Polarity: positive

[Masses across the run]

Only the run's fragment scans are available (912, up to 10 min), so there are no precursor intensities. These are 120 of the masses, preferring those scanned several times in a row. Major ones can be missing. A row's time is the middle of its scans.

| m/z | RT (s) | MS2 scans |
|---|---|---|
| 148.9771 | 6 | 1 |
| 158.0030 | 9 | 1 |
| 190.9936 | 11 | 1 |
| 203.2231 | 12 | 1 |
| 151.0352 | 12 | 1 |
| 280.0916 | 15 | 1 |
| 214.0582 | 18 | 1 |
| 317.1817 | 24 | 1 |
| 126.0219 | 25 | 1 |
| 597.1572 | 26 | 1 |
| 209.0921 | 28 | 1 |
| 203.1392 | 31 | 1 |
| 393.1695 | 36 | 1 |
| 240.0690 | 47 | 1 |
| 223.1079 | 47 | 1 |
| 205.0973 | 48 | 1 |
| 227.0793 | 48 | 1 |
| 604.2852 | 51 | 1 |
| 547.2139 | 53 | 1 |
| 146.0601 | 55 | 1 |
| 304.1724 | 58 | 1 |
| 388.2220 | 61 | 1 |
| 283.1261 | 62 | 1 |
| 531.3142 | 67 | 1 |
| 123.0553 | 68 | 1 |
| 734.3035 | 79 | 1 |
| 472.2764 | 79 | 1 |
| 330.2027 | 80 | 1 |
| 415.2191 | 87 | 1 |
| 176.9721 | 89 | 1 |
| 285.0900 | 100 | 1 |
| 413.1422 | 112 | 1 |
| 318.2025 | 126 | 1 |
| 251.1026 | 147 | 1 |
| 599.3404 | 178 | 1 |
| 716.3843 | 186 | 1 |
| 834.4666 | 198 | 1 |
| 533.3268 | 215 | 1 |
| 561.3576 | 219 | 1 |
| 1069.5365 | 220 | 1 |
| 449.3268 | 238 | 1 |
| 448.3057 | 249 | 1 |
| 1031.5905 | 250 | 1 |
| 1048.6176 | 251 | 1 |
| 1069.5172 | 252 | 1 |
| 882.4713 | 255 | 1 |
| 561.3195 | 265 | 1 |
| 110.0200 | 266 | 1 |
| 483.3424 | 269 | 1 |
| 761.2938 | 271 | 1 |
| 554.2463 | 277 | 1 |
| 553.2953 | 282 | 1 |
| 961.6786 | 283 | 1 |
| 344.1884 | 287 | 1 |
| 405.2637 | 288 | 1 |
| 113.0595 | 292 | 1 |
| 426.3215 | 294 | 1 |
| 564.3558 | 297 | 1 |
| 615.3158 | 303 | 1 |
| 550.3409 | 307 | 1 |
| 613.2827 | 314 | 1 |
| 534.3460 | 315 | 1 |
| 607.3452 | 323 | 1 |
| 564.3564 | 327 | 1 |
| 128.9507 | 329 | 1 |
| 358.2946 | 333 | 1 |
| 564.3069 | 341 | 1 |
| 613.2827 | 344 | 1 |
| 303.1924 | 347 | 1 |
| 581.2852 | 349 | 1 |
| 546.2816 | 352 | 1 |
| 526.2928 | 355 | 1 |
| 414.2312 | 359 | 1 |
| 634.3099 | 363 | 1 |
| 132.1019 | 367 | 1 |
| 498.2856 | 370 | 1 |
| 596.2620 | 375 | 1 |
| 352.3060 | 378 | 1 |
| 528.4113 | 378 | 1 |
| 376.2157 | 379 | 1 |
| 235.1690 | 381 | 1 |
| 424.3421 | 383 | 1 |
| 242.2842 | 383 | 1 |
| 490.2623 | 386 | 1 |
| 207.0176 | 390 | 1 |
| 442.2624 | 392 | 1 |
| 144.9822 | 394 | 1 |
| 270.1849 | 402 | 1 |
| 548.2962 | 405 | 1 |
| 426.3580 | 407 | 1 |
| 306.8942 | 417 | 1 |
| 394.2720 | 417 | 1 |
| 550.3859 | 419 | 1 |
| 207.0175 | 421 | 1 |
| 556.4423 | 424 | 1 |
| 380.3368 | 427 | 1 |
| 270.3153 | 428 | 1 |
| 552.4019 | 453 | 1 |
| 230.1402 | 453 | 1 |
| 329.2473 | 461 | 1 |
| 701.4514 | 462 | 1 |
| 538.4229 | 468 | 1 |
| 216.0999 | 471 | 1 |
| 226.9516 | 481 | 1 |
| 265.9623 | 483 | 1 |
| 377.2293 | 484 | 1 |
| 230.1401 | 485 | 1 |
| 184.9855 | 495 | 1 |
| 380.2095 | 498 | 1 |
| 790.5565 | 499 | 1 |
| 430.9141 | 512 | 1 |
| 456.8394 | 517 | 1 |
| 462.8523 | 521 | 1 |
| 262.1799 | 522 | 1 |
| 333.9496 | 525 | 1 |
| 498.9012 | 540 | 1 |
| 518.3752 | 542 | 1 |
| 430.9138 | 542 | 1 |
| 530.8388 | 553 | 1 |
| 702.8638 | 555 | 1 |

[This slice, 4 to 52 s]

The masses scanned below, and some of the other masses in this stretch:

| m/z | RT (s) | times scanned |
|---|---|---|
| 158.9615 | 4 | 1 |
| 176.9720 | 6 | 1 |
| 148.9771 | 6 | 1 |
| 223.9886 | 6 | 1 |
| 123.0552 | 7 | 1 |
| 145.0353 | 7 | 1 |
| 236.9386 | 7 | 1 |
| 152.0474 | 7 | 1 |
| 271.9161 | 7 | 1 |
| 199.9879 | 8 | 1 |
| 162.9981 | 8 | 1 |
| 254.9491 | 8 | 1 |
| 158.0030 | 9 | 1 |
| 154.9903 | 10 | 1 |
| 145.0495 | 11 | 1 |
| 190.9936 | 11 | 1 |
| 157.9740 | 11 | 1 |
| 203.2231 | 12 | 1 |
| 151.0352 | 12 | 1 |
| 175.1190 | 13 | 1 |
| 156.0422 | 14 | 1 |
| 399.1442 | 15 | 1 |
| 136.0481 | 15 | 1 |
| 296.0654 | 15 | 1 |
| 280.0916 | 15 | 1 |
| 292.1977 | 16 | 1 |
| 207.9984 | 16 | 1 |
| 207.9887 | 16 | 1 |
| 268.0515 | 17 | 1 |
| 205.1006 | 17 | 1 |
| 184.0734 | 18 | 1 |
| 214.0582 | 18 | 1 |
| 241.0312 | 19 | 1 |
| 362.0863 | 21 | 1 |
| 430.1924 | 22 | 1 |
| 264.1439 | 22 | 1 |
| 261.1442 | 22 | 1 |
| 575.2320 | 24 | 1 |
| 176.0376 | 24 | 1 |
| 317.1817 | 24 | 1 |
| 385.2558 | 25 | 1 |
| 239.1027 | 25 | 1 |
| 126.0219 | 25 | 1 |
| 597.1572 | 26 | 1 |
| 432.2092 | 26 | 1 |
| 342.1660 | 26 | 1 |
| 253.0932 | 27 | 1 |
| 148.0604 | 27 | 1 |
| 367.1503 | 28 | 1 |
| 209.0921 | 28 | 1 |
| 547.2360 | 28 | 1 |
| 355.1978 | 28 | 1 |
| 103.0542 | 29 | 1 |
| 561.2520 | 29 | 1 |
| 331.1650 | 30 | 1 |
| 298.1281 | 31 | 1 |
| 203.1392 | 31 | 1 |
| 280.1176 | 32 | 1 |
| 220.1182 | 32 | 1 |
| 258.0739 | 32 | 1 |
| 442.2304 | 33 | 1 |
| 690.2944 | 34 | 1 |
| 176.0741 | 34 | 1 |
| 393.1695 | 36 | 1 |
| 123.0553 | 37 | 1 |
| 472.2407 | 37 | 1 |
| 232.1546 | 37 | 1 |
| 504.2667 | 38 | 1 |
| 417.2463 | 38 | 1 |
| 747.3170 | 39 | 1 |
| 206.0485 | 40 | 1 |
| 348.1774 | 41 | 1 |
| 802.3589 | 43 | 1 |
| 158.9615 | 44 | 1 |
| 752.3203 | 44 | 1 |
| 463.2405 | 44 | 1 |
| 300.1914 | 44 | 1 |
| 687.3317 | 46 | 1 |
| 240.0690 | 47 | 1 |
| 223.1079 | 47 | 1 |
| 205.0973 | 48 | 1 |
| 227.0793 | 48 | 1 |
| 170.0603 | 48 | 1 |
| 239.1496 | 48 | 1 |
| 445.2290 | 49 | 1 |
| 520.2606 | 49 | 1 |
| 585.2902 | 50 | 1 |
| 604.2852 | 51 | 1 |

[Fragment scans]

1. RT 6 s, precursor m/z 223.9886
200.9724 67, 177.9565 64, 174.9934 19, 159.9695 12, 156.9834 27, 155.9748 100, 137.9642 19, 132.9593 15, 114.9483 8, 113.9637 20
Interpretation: Reads as inorganic or metal-containing ion. (p = 0.80)

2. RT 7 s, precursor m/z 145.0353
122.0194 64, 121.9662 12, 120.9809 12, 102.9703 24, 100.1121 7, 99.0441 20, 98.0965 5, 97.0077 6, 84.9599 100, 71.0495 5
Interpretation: Small ions: 99.0441 C5H7O2+.

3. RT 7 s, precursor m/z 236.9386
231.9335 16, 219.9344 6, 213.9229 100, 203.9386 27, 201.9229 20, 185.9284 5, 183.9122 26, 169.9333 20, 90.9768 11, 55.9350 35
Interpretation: Reads as inorganic or metal-containing ion. (p = 0.80)

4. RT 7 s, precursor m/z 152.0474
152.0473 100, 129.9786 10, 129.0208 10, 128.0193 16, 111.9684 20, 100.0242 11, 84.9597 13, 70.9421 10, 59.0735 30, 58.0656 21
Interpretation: Small ions: 58.0656 C3H8N+.

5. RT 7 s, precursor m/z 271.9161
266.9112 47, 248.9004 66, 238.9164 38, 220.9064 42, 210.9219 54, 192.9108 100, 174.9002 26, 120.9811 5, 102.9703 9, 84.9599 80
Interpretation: Reads as inorganic or metal-containing ion. (p = 0.80)

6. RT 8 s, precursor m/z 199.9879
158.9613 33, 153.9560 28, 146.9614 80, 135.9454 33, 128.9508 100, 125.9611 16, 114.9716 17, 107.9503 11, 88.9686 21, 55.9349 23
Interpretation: Reads as inorganic or metal-containing ion. (p = 0.80)

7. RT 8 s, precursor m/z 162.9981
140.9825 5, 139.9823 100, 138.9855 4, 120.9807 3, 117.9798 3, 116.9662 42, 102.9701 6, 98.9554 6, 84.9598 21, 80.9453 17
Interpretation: Reads as inorganic or metal-containing ion. (p = 0.80)

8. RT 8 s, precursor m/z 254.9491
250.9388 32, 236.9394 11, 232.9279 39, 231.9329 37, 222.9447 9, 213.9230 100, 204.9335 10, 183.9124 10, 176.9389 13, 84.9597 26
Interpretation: Reads as inorganic or metal-containing ion. (p = 0.80)

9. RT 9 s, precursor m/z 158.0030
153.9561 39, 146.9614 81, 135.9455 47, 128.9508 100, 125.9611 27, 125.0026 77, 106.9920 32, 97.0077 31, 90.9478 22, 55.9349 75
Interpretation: Reads as inorganic or metal-containing ion. (p = 0.80)

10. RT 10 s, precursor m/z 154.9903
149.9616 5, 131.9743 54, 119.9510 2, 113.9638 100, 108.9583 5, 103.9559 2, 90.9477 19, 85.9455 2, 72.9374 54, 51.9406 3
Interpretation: Reads as inorganic or metal-containing ion. (p = 0.80)

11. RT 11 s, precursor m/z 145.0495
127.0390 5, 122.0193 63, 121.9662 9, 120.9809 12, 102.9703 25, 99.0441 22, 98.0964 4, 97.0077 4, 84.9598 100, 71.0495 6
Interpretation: The ion is C6H9O4+. This scan alone may not settle the call. Much of the strong signal is not assigned to this ion.

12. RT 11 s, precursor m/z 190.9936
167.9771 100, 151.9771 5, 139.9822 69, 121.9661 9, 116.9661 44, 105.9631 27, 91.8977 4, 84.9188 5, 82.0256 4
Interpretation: Reads as inorganic or metal-containing ion. (p = 0.80)

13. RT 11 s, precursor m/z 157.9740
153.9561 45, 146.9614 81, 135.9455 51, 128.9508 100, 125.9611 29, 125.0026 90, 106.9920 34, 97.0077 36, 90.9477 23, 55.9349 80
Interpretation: Reads as inorganic or metal-containing ion. (p = 0.80)

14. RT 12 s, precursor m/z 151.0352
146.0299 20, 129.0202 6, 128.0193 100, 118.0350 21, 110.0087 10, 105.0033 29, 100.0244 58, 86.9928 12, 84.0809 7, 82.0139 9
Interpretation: Reads as magnesium adduct ion (MgC5H7N2O2+). (p = 0.79)

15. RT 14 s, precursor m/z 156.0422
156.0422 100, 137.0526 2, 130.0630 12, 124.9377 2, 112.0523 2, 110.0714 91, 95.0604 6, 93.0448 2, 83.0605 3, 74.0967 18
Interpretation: Reads as inorganic or metal-containing ion. This scan alone may not settle the call. (p = 0.78)

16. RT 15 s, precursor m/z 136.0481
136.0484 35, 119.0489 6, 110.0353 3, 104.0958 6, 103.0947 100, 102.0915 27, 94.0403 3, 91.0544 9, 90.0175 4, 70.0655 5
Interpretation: Best ion formula, uncertain: C4H7N3NaO+. Another ion of the same compound would help confirm this.

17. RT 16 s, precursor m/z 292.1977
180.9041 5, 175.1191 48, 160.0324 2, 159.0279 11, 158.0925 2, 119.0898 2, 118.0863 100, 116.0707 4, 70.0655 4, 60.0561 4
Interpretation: Best ion formula, uncertain: C11H26N5O4+. Another ion of the same compound would help confirm this. (p = 0.51).
Fragment ions: m/z 175.1191 C6H15N4O2+; m/z 159.0279 C4H5N3O4+•; m/z 118.0863 C5H12NO2+; m/z 116.0707 C5H10NO2+

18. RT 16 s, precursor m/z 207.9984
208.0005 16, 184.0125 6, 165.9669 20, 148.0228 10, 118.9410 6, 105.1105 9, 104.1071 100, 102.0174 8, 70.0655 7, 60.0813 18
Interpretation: No confident match or formula.

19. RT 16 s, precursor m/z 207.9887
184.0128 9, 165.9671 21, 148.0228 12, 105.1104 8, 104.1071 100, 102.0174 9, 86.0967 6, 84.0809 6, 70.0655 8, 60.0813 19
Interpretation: Unassigned.

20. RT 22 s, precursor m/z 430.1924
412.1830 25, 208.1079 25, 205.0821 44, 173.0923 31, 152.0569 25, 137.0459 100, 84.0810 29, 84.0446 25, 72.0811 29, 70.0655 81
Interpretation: Ion C17H28N5O8+, likely [M+H]+ of C17H27N5O8; structure open. (p = 0.95).
Fragment ions: m/z 412.1830 C17H26N5O7+ (H2O lost); m/z 208.1079 C10H14N3O2+; m/z 205.0821 C7H13N2O5+; m/z 173.0923 C7H13N2O3+; m/z 152.0569 C5H6N5O+; m/z 137.0459 C5H5N4O+; m/z 84.0810 C5H10N+; m/z 84.0446 C4H6NO+; m/z 72.0811 C4H10N+; m/z 70.0655 C4H8N+
Ranked candidates for C17H27N5O8 [M+H]+: NC(=O)CCC(N)C(=O)N1CCCC1C(=O)NCC(=O)NC(CCC(=O)O)C(=O)O (in silico), p=0.13; other, p=0.87

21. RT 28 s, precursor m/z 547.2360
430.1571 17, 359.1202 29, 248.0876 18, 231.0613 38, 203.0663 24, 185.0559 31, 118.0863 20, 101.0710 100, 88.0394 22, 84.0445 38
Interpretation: Ion C21H35N6O11+, likely [M+H]+ of C21H34N6O11; structure open. (p = 0.99). Likely class: Carboxylic acids and derivatives.
Fragment ions: m/z 430.1571 C16H24N5O9+; m/z 359.1202 C13H19N4O8+; m/z 248.0876 C8H14N3O6+; m/z 231.0613 C8H11N2O6+; m/z 203.0663 C7H11N2O5+; m/z 185.0559 C7H9N2O4+; m/z 118.0863 C5H12NO2+; m/z 101.0710 C4H9N2O+; m/z 88.0394 C3H6NO2+; m/z 84.0445 C4H6NO+
Ranked candidates for C21H34N6O11 [M+H]+: CC(NC(=O)C(CCC(N)=O)NC(=O)C(CC(=O)O)NC(=O)C(N)CC(=O)O)C(=O)NC(C(=O)O)C(C)C (in silico), p=0.17; other, p=0.83

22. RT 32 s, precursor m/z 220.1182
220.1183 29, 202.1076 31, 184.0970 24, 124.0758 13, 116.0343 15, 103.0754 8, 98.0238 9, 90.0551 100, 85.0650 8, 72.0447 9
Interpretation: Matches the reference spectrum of pantothenic acid. Formula C9H17NO5, ion [M+H]+, structure CC(C)(CO)C(O)C(=O)NCCC(=O)O. A positional isomer or stereoisomer could give the same spectrum.
Fragment ions: m/z 220.1183 C9H18NO5+ (precursor); m/z 202.1076 C9H16NO4+ (H2O lost); m/z 184.0970 C9H14NO3+ (2 H2O lost); m/z 124.0758 C7H10NO+; m/z 116.0343 C4H6NO3+ from *C(=O)NCCC(=O)O; m/z 103.0754 C5H11O2+ from *C(O)C(C)(C)CO; m/z 98.0238 C4H4NO2+; m/z 90.0551 C3H8NO2+; m/z 85.0650 C5H9O+; m/z 72.0447 C3H6NO+

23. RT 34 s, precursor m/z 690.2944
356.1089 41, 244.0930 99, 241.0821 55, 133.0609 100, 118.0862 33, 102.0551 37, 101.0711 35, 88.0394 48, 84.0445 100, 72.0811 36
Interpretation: Ion C27H44N7O14+, likely [M+H]+ of C27H43N7O14; structure open. (p = 0.92).
Fragment ions: m/z 356.1089 C14H18N3O8+; m/z 244.0930 C9H14N3O5+; m/z 241.0821 C10H13N2O5+; m/z 133.0609 C4H9N2O3+; m/z 118.0862 C5H12NO2+; m/z 102.0551 C4H8NO2+; m/z 101.0711 C4H9N2O+; m/z 88.0394 C3H6NO2+; m/z 84.0445 C4H6NO+; m/z 72.0811 C4H10N+
Ranked candidates for C27H43N7O14 [M+H]+: CC(NC(=O)C(CCC(N)=O)NC(=O)C(CC(=O)O)NC(=O)C(CCC(=O)O)NC(=O)C(N)CCC(=O)O)C(=O)NC(C(=O)O)C(C)C (in silico), p=0.19; other, p=0.81

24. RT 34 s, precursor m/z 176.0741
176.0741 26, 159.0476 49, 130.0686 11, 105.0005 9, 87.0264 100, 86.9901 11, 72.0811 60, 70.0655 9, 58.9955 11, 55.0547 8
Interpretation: Ion C7H14NO2S+, likely [M+H]+ of C7H13NO2S; structure open. (p = 0.97). Likely class: Carboxylic acids and derivatives.
Fragment ions: m/z 176.0741 C7H14NO2S+ (precursor); m/z 159.0476 C7H11O2S+ (NH3 lost); m/z 130.0686 C6H12NS+ (CH2O2 lost); m/z 105.0005 C3H5O2S+ (C4H9N lost); m/z 87.0264 C4H7S+ (C3H7NO2 lost); m/z 86.9901 C3H3OS+ (C4H11NO lost); m/z 72.0811 C4H10N+; m/z 70.0655 C4H8N+; m/z 58.9955 C2H3S+; m/z 55.0547 C4H7+
Ranked candidates for C7H13NO2S [M+H]+: 2-propyl-1,3-thiazolidine-4-carboxylic acid, CCCC1NC(C(=O)O)CS1, p=0.42; 2-propan-2-yl-1,3-thiazolidine-4-carboxylic acid, CC(C)C1NC(C(=O)O)CS1, p=0.15; other, p=0.43

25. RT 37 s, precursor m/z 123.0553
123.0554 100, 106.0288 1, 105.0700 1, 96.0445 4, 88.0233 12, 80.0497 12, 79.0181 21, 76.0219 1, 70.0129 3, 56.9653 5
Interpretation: Ion C6H7N2O+, likely [M+H]+ of C6H6N2O; structure open. (p = 0.96). Likely class: Pyridines and derivatives.
Fragment ions: m/z 123.0554 C6H7N2O+ (precursor); m/z 106.0288 C6H4NO+ (NH3 lost); m/z 96.0445 C5H6NO+ (HCN lost); m/z 80.0497 C5H6N+ (HNCO lost); m/z 79.0181 C5H3O+ (CH4N2 lost)
Ranked candidates for C6H6N2O [M+H]+: Nicotinamide, NC(=O)c1cccnc1, p=0.41; other, p=0.59

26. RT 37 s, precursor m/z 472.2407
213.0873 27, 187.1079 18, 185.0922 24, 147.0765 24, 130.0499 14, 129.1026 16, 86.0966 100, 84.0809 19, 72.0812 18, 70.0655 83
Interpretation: Ion C20H34N5O8+, likely [M+H]+ of C20H33N5O8; structure open. (p = 0.97).
Fragment ions: m/z 213.0873 C9H13N2O4+; m/z 187.1079 C8H15N2O3+; m/z 185.0922 C8H13N2O3+; m/z 147.0765 C5H11N2O3+; m/z 130.0499 C5H8NO3+; m/z 129.1026 C6H13N2O+; m/z 86.0966 C5H12N+; m/z 84.0809 C5H10N+; m/z 72.0812 C4H10N+; m/z 70.0655 C4H8N+
Ranked candidates for C20H33N5O8 [M+H]+: CCC(C)C(NC(=O)C1CCCN1C(=O)C(N)CC(=O)O)C(=O)NC(CCC(N)=O)C(=O)O (in silico), p=0.11; other, p=0.89

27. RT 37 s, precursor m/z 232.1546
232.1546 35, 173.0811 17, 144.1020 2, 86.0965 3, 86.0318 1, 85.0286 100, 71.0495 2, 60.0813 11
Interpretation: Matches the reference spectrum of CAR 4:0: C11H22NO4, ion [M]+. Branching and the place of the chain on the backbone are not determined. Class: acylcarnitine.
Fragment ions: m/z 232.1546 C11H22NO4+ (precursor); m/z 173.0811 C8H13O4+ (C3H9N lost); m/z 144.1020 C7H14NO2+ (C4H8O2 lost); m/z 85.0286 C4H5O2+; m/z 71.0495 C4H7O+; m/z 60.0813 C3H10N+

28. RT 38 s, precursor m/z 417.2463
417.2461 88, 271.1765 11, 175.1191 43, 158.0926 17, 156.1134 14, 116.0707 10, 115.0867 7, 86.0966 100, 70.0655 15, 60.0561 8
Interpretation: Ion C17H33N6O6+, likely [M+H]+ of C17H32N6O6; structure open. (p = 0.99).
Fragment ions: m/z 417.2461 C17H33N6O6+ (precursor); m/z 271.1765 C12H23N4O3+; m/z 175.1191 C6H15N4O2+; m/z 158.0926 C6H12N3O2+; m/z 156.1134 C7H14N3O+; m/z 116.0707 C5H10NO2+; m/z 115.0867 C5H11N2O+; m/z 86.0966 C5H12N+; m/z 70.0655 C4H8N+

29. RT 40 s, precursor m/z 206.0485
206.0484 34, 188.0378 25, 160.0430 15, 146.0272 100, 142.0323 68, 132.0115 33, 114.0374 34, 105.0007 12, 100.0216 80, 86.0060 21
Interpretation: Ion C7H12NO4S+, likely [M+H]+ of C7H11NO4S; structure open. (p = 0.84). Likely class: Carboxylic acids and derivatives.
Fragment ions: m/z 206.0484 C7H12NO4S+ (precursor); m/z 188.0378 C7H10NO3S+ (H2O lost); m/z 160.0430 C6H10NO2S+ (CH2O2 lost); m/z 146.0272 C5H8NO2S+ (C2H4O2 lost); m/z 142.0323 C6H8NOS+ (CH2O2 + H2O lost); m/z 132.0115 C4H6NO2S+ (C3H6O2 lost); m/z 114.0374 C5H8NS+ (C2H4O4 lost); m/z 105.0007 C3H5O2S+; m/z 100.0216 C4H6NS+; m/z 86.0060 C3H4NS+
Ranked candidates for C7H11NO4S [M+H]+: CC(C(=O)O)C1NC(C(=O)O)CS1 (in silico), p=0.09; CC(=O)C(O)C1NC(C(=O)O)CS1 (in silico), p=0.06; other, p=0.85

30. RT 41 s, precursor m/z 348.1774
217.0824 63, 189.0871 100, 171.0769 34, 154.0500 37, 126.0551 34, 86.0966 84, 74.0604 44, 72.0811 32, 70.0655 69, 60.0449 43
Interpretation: Ion C14H26N3O7+, likely [M+H]+ of C14H25N3O7; structure open. (p = 0.98).
Fragment ions: m/z 217.0824 C8H13N2O5+; m/z 189.0871 C7H13N2O4+; m/z 171.0769 C7H11N2O3+; m/z 154.0500 C7H8NO3+; m/z 126.0551 C6H8NO2+; m/z 86.0966 C5H12N+; m/z 74.0604 C3H8NO+; m/z 72.0811 C4H10N+; m/z 70.0655 C4H8N+; m/z 60.0449 C2H6NO+

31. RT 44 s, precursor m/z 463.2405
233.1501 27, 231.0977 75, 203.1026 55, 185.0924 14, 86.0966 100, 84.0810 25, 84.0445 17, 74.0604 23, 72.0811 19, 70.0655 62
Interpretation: Ion C19H35N4O9+, likely [M+H]+ of C19H34N4O9; structure open. (p = 0.94). Likely class: Polypeptides.
Fragment ions: m/z 233.1501 C10H21N2O4+; m/z 231.0977 C9H15N2O5+; m/z 203.1026 C8H15N2O4+; m/z 185.0924 C8H13N2O3+; m/z 86.0966 C5H12N+; m/z 84.0810 C5H10N+; m/z 84.0445 C4H6NO+; m/z 74.0604 C3H8NO+; m/z 72.0811 C4H10N+; m/z 70.0655 C4H8N+
Ranked candidates for C19H34N4O9 [M+H]+: CC(C)CC(NC(=O)C(CCC(=O)O)NC(=O)C(N)C(C)O)C(=O)NC(C(=O)O)C(C)O (in silico), p=0.08; CCC(C)C(NC(=O)C(CCC(=O)O)NC(=O)C(N)C(C)O)C(=O)NC(C(=O)O)C(C)O (in silico), p=0.04; other, p=0.88

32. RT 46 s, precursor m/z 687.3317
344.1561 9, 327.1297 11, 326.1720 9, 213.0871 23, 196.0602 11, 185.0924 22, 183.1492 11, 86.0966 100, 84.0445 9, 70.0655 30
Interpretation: Ion C28H47N8O12+, likely [M+H]+ of C28H46N8O12; structure open. (p = 0.94). Likely class: Polypeptides.
Fragment ions: m/z 213.0871 C9H13N2O4+; m/z 196.0602 C9H10NO4+; m/z 185.0924 C8H13N2O3+; m/z 183.1492 C10H19N2O+; m/z 86.0966 C5H12N+; m/z 84.0445 C4H6NO+; m/z 70.0655 C4H8N+
Ranked candidates for C28H46N8O12 [M+H]+: CCC(C)C(NC(=O)C1CCCN1C(=O)C(N)CC(=O)O)C(=O)NC(CCC(N)=O)C(=O)NC(CC(N)=O)C(=O)NC(C(=O)O)C(C)O (in silico), p=0.16; other, p=0.84

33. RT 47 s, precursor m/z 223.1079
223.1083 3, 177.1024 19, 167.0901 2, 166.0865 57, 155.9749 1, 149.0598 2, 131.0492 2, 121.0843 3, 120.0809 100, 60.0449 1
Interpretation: Putatively Glycyl-L-phenylalanine (C11H14N2O3, [M+H]+): C(Cc1ccccc1)(NC(=O)CN)C(=O)O Regioisomers cannot be ruled out by MS2. Compound class: Carboxylic acids and derivatives.
Fragment ions: m/z 223.1083 C11H15N2O3+ (precursor); m/z 177.1024 C10H13N2O+ (CH2O2 lost); m/z 166.0865 C9H12NO2+ from *NC(Cc1ccccc1)C(=O)O; m/z 149.0598 C9H9O2+ from *C(Cc1ccccc1)C(=O)O; m/z 131.0492 C9H7O+ (C2H8N2O2 lost); m/z 120.0809 C8H10N+ phenylalanine immonium

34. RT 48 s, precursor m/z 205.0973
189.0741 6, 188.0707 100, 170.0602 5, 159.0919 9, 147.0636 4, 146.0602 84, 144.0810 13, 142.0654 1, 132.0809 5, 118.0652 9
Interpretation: Putatively Tryptophan (C11H12N2O2, [M+H]+): NC(Cc1c[nH]c2ccccc12)C(=O)O Could also be O=C(O)CNCc1c[nH]c2ccccc12. (Organoheterocyclic compounds / Indoles and derivatives).
Fragment ions: m/z 188.0707 C11H10NO2+ (NH3 lost); m/z 170.0602 C11H8NO+ (H2O + NH3 lost); m/z 159.0919 C10H11N2+ (CH2O2 lost); m/z 146.0602 C9H8NO+ (C2H5NO lost); m/z 144.0810 C10H10N+ (CH3NO2 lost); m/z 142.0654 C10H8N+ (CH5NO2 lost); m/z 132.0809 C9H10N+ (C2H3NO2 lost); m/z 118.0652 C8H8N+ (C3H5NO2 lost)

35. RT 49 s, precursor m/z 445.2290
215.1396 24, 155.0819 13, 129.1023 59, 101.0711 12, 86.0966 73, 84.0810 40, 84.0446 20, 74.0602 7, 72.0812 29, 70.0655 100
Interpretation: Appears at about the same time as scan 31, and together they fit one molecule, C19H34N4O9, as [M+H]+ there and [M+H-H2O]+ here. The ion is then C19H33N4O8+.
Fragment ions: m/z 215.1396 C10H19N2O3+; m/z 155.0819 C7H11N2O2+; m/z 129.1023 C6H13N2O+; m/z 101.0711 C4H9N2O+; m/z 86.0966 C5H12N+; m/z 84.0810 C5H10N+; m/z 84.0446 C4H6NO+; m/z 74.0602 C3H8NO+; m/z 72.0812 C4H10N+; m/z 70.0655 C4H8N+

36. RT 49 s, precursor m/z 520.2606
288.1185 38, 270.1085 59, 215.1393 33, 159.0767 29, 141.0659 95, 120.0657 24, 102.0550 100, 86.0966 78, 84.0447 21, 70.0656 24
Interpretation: Ion C21H38N5O10+, likely [M+H]+ of C21H37N5O10; structure open. (p = 0.96).
Fragment ions: m/z 288.1185 C11H18N3O6+; m/z 270.1085 C11H16N3O5+; m/z 215.1393 C10H19N2O3+; m/z 159.0767 C6H11N2O3+; m/z 141.0659 C6H9N2O2+; m/z 120.0657 C4H10NO3+; m/z 102.0550 C4H8NO2+; m/z 86.0966 C5H12N+; m/z 84.0447 C4H6NO+; m/z 70.0656 C4H8N+
Ranked candidates for C21H37N5O10 [M+H]+: CC(C)CC(NC(=O)C(CCC(=O)O)NC(=O)C(NC(=O)CN)C(C)O)C(=O)NC(C(=O)O)C(C)O (in silico), p=0.14; other, p=0.86

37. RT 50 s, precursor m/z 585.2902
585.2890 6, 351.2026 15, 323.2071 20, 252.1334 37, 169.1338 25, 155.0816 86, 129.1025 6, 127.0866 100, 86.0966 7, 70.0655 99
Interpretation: Ion C25H41N6O10+, likely [M+H]+ of C25H40N6O10; structure open. (p = 0.96). Likely class: Polypeptides.
Fragment ions: m/z 585.2890 C25H41N6O10+ (precursor); m/z 169.1338 C9H17N2O+; m/z 155.0816 C7H11N2O2+; m/z 129.1025 C6H13N2O+; m/z 127.0866 C6H11N2O+; m/z 86.0966 C5H12N+; m/z 70.0655 C4H8N+
Ranked candidates for C25H40N6O10 [M+H]+: CC(C)C(NC(=O)C1CCCN1C(=O)C1CCCN1C(=O)CN)C(=O)NC(CO)C(=O)NC(CCC(=O)O)C(=O)O (in silico), p=0.21; other, p=0.79

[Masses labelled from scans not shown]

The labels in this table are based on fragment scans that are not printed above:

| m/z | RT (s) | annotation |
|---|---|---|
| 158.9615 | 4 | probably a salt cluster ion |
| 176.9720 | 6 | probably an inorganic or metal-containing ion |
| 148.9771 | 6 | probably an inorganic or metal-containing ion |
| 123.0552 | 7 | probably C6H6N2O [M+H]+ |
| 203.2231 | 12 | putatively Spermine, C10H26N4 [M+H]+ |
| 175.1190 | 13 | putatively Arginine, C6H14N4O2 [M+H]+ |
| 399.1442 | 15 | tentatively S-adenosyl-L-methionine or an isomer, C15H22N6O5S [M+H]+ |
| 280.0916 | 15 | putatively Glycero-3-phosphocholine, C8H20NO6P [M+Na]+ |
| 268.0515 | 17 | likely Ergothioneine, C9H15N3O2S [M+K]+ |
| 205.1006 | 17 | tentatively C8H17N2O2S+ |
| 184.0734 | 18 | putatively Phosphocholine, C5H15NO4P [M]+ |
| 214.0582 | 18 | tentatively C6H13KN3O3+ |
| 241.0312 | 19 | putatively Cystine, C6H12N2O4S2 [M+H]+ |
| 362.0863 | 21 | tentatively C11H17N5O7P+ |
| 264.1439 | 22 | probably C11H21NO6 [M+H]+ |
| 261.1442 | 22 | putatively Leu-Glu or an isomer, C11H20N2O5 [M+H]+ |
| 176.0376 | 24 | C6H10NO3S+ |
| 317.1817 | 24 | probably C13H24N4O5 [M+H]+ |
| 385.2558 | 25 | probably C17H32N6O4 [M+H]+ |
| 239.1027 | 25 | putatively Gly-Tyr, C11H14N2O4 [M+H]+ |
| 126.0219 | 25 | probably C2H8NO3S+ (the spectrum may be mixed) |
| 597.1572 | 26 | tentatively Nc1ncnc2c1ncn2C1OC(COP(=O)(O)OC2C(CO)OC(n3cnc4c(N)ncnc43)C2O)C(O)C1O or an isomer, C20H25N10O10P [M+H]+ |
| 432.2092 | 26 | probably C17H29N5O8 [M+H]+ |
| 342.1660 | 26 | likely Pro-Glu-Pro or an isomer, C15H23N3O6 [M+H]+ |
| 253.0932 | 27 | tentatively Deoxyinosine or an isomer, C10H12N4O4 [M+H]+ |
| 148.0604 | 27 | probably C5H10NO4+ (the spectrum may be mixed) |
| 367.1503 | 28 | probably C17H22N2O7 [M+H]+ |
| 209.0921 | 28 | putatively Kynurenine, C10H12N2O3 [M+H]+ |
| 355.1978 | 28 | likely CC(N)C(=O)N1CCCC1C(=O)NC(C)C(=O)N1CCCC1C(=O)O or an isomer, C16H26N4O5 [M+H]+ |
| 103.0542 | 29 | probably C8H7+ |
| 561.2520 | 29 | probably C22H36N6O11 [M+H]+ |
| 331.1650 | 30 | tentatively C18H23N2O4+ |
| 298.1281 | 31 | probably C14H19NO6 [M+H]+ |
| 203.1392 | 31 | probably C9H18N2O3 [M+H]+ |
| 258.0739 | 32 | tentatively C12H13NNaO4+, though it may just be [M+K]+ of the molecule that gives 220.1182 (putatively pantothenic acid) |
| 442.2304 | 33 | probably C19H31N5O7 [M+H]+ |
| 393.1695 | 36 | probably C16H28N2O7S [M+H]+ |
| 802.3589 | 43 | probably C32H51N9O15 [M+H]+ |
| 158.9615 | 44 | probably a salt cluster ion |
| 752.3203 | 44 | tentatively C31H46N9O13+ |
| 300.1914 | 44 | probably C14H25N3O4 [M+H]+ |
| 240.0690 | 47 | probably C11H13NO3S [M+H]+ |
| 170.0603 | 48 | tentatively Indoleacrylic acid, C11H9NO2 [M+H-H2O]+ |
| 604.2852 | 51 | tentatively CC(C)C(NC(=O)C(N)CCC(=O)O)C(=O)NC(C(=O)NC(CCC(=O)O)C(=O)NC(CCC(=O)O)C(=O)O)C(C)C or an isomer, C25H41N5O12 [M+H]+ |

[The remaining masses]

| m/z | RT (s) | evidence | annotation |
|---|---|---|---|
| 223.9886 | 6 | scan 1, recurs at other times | probably an inorganic or metal-containing ion (perhaps background, or a peak's tail) |
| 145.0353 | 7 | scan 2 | not assigned |
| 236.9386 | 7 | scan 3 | probably an inorganic or metal-containing ion |
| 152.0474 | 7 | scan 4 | not assigned |
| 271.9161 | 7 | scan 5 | probably an inorganic or metal-containing ion |
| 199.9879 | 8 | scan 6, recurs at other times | probably an inorganic or metal-containing ion (perhaps background, or a peak's tail) |
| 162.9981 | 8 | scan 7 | probably an inorganic or metal-containing ion |
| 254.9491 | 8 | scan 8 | probably an inorganic or metal-containing ion |
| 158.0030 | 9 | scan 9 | probably an inorganic or metal-containing ion |
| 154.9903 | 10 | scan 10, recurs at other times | probably an inorganic or metal-containing ion (perhaps background, or a peak's tail) |
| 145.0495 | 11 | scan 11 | probably C6H9O4+ (the spectrum may be mixed) |
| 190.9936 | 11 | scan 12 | probably an inorganic or metal-containing ion |
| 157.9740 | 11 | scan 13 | probably an inorganic or metal-containing ion |
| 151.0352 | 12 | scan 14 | probably a magnesium adduct ion |
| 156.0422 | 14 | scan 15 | probably an inorganic or metal-containing ion |
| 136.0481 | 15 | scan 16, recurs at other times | tentatively C4H7N3NaO+ (perhaps background, or a peak's tail) |
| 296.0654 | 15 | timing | probably [M+K]+ of the molecule that gives 280.0916 (putatively Glycero-3-phosphocholine) |
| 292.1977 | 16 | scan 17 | tentatively C11H26N5O4+ |
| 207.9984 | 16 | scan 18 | not assigned |
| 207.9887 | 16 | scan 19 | not assigned |
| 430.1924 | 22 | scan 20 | probably C17H27N5O8 [M+H]+ |
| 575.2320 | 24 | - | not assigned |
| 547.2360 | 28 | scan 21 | probably C21H34N6O11 [M+H]+ |
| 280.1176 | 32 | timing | probably [M+H-H2O]+ of the molecule that gives 298.1281 (C14H19NO6) |
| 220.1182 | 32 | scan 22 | putatively pantothenic acid, C9H17NO5 [M+H]+ |
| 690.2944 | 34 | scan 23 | probably C27H43N7O14 [M+H]+ |
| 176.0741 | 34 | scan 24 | probably C7H13NO2S [M+H]+ |
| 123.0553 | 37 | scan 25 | probably C6H6N2O [M+H]+ |
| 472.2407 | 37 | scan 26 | probably C20H33N5O8 [M+H]+ |
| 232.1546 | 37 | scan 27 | putatively CAR 4:0, C11H22NO4 [M]+ |
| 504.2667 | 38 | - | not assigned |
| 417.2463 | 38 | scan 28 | probably C17H32N6O6 [M+H]+ |
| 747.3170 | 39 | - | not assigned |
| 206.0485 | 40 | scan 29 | probably C7H11NO4S [M+H]+ |
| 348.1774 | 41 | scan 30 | probably C14H25N3O7 [M+H]+ |
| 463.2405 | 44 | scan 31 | probably C19H34N4O9 [M+H]+ |
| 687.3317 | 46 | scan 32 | probably C28H46N8O12 [M+H]+ |
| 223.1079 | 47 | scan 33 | putatively Glycyl-L-phenylalanine, C11H14N2O3 [M+H]+ |
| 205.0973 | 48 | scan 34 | putatively Tryptophan or an isomer, C11H12N2O2 [M+H]+ |
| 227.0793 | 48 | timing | probably [M+Na]+ of the molecule that gives 205.0973 (putatively Tryptophan or an isomer) |
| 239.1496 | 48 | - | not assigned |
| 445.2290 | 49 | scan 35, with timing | probably [M+H-H2O]+ of the molecule that gives 463.2405 (C19H34N4O9) |
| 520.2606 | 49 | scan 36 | probably C21H37N5O10 [M+H]+ |
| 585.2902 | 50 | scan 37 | probably C25H40N6O10 [M+H]+ |

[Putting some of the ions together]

- At 15 s, 2 masses probably come from one molecule, putatively Glycero-3-phosphocholine (C8H20NO6P): 280.0916 [M+Na]+ and 296.0654 [M+K]+.
- At 31 s, 2 masses probably come from one molecule, C14H19NO6: 298.1281 [M+H]+ and 280.1176 [M+H-H2O]+.
- At 44 s, 2 masses probably come from one molecule, C19H34N4O9: 463.2405 [M+H]+ and 445.2290 [M+H-H2O]+.
- At 48 s, 2 masses probably come from one molecule, putatively Tryptophan or an isomer (C11H12N2O2): 205.0973 [M+H]+ and 227.0793 [M+Na]+.